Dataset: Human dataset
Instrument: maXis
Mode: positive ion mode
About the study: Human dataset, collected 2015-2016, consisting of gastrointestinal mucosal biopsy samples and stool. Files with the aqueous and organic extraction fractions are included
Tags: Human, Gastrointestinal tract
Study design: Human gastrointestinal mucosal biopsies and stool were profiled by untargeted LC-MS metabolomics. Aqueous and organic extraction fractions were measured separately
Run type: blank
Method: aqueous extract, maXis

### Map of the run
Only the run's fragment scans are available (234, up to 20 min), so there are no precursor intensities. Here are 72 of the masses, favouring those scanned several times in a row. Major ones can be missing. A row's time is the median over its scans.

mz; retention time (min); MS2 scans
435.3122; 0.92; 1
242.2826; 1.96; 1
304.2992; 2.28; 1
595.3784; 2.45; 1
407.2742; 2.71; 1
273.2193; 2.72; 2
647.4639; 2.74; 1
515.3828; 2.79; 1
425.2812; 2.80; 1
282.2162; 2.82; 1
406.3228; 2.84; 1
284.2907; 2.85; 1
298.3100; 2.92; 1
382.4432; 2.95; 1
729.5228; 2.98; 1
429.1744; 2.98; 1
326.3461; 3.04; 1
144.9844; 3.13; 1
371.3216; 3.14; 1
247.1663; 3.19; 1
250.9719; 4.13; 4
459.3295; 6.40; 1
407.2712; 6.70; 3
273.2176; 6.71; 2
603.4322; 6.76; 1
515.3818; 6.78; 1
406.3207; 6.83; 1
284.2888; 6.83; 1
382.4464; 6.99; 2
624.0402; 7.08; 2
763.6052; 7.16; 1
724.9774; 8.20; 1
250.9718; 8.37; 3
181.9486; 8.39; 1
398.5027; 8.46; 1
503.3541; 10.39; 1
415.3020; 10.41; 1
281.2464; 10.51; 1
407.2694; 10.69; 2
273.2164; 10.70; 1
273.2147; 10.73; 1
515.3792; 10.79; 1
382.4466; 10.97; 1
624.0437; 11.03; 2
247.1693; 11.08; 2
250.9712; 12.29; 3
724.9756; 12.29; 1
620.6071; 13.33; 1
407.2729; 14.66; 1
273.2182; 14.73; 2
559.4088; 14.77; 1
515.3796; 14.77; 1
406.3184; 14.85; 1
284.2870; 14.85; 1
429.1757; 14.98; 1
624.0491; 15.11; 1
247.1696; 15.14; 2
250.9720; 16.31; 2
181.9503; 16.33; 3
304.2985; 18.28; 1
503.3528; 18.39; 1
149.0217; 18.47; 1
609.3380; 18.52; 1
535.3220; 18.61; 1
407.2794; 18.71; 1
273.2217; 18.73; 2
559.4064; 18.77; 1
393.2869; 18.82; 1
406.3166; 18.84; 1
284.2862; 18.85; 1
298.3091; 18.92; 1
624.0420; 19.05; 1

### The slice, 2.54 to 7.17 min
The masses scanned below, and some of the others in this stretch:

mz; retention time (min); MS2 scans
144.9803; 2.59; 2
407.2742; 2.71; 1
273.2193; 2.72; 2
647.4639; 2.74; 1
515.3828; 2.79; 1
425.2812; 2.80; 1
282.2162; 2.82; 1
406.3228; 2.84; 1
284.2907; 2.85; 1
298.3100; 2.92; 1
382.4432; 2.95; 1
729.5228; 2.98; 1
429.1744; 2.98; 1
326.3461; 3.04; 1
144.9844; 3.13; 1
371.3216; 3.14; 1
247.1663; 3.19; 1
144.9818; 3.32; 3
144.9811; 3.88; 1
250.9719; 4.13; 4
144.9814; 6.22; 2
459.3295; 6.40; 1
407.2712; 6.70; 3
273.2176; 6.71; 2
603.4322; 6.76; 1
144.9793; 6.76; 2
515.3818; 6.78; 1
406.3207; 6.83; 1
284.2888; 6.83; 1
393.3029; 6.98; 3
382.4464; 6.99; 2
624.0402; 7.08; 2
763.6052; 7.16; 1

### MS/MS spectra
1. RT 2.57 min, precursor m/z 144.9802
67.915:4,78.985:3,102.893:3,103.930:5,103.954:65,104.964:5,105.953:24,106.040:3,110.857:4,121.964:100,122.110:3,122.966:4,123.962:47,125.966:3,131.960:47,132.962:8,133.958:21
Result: Reads as inorganic or metal-containing ion. Estimated probability 0.80.

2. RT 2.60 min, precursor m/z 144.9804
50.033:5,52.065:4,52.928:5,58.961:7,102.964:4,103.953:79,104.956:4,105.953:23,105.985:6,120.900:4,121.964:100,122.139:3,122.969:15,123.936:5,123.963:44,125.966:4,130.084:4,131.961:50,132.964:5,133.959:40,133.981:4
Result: Reads as inorganic or metal-containing ion. Estimated probability 0.80.

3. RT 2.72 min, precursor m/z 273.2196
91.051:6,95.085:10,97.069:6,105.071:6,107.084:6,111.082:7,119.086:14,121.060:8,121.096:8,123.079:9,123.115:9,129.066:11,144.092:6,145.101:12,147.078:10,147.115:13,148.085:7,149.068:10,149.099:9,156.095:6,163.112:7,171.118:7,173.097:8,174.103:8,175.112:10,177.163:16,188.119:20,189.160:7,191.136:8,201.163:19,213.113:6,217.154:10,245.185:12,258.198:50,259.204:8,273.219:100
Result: Tentative composition C19H29O+. Estimated probability 0.69.

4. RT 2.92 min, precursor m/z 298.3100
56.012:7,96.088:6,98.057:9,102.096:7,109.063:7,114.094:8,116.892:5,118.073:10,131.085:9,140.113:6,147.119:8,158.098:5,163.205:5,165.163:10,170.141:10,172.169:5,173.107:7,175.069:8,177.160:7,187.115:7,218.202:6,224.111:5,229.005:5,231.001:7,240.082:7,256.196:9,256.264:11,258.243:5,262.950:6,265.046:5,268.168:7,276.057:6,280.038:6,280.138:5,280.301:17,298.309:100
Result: The ion is C19H40NO+.

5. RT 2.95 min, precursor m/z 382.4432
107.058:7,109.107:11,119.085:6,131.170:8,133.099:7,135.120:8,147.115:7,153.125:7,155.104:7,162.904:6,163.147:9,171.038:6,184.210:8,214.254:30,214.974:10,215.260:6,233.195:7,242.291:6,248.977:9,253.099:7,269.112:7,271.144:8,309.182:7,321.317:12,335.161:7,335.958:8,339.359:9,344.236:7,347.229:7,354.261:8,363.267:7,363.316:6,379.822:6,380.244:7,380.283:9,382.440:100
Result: No annotation.

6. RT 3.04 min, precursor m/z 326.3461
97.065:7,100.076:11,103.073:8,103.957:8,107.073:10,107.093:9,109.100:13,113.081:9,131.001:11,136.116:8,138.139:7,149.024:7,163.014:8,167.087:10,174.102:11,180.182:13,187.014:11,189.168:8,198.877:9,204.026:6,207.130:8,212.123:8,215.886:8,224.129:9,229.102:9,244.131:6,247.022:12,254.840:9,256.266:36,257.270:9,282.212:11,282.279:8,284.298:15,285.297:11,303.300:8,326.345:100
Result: Mass differences fit C3H6 to 284.298.

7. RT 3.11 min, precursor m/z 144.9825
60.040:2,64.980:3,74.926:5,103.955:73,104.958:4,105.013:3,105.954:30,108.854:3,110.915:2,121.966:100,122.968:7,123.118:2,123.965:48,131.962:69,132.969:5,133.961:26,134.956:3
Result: Reads as inorganic or metal-containing ion. Estimated probability 0.80.

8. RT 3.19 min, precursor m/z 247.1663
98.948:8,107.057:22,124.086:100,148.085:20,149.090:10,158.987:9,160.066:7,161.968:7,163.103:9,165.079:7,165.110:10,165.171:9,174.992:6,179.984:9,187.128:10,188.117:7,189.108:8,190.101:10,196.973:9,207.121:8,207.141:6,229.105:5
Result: Tentative composition C12H19N6+. The call may need more than this one scan. Estimated probability 0.75.

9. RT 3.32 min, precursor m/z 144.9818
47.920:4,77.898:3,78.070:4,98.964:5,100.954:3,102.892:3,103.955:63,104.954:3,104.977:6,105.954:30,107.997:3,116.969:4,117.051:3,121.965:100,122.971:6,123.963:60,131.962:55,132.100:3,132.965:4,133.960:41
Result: Reads as inorganic or metal-containing ion. Estimated probability 0.80.

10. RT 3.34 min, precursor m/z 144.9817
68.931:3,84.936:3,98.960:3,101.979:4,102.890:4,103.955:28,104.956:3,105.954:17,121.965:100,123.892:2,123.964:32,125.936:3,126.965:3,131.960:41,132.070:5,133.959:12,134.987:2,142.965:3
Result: Reads as inorganic or metal-containing ion. Estimated probability 0.80.

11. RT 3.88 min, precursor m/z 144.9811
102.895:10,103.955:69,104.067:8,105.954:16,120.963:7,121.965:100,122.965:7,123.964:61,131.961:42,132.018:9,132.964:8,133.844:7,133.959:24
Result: Reads as inorganic or metal-containing ion. Estimated probability 0.80.

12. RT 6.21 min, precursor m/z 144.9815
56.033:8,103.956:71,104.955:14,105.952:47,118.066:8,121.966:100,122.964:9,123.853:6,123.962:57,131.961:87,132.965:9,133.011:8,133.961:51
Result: Reads as inorganic or metal-containing ion. Estimated probability 0.80.

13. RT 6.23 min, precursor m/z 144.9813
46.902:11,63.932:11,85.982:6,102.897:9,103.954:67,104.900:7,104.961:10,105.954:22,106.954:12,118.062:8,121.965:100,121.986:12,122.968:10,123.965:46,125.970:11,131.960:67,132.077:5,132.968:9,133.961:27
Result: Reads as inorganic or metal-containing ion. Estimated probability 0.80.

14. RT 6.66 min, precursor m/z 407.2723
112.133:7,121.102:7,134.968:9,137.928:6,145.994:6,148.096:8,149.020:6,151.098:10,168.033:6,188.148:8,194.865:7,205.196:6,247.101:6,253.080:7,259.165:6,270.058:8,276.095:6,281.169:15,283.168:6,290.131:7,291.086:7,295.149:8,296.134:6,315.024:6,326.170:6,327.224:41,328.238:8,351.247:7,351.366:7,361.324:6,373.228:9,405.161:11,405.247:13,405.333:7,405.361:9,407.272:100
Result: No confident match or formula.

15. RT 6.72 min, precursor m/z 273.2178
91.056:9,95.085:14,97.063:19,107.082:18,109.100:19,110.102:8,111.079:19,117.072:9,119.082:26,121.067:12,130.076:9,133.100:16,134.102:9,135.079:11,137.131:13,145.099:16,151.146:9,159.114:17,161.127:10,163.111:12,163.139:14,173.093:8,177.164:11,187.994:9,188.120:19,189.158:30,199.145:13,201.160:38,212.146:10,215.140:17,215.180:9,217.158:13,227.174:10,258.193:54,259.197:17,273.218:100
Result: Ranked ion formulas (unconfirmed): C14H29N2O3+ 0.12.

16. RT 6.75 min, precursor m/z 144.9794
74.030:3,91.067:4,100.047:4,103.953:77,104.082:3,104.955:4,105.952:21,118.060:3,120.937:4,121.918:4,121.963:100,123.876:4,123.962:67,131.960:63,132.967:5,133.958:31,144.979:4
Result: Reads as inorganic or metal-containing ion. Estimated probability 0.80.

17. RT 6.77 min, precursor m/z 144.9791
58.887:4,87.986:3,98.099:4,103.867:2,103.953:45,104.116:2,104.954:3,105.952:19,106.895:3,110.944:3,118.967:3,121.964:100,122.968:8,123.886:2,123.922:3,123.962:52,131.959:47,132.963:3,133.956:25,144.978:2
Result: Reads as inorganic or metal-containing ion. Estimated probability 0.80.

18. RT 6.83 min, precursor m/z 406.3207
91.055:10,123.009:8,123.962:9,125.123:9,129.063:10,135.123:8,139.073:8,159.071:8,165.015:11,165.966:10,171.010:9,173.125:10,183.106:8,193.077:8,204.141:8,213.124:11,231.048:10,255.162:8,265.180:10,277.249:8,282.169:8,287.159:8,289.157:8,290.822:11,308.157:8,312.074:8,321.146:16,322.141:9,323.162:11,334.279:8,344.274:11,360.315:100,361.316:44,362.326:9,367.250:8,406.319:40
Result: Mass differences fit CH2O2 to 360.315.

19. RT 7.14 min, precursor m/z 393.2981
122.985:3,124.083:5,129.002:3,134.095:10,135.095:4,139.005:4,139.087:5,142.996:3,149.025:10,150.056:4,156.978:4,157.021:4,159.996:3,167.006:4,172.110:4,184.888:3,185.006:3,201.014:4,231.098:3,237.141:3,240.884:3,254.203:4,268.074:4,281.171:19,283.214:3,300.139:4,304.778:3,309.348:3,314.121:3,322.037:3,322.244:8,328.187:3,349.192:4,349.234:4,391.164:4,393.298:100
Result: Tentative composition C22H42NaO4+. This ion alone may not settle the call.

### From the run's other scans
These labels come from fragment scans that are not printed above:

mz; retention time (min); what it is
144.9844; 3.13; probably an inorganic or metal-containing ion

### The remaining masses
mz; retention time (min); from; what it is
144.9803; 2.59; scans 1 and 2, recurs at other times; probably an inorganic or metal-containing ion (perhaps background, or a peak's tail)
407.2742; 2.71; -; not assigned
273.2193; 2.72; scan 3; tentatively C19H29O+
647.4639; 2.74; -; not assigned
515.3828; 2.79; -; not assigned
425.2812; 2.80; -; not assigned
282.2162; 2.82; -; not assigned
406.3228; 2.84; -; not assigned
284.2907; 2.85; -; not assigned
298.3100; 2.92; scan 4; probably C19H40NO+
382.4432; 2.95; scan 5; not assigned
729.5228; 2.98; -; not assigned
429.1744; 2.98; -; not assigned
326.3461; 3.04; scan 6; not assigned
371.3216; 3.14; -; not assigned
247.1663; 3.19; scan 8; tentatively C12H19N6+
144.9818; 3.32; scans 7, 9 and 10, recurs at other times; probably an inorganic or metal-containing ion (perhaps background, or a peak's tail)
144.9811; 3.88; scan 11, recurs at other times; probably an inorganic or metal-containing ion (perhaps background, or a peak's tail)
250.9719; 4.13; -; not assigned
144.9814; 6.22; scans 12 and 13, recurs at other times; probably an inorganic or metal-containing ion (perhaps background, or a peak's tail)
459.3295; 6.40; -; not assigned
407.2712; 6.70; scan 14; not assigned
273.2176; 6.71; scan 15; not assigned
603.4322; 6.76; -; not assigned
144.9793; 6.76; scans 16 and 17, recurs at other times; probably an inorganic or metal-containing ion (perhaps background, or a peak's tail)
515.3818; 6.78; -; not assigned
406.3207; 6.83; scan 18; not assigned
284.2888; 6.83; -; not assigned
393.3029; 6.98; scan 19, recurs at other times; tentatively C22H42NaO4+ (perhaps background, or a peak's tail)
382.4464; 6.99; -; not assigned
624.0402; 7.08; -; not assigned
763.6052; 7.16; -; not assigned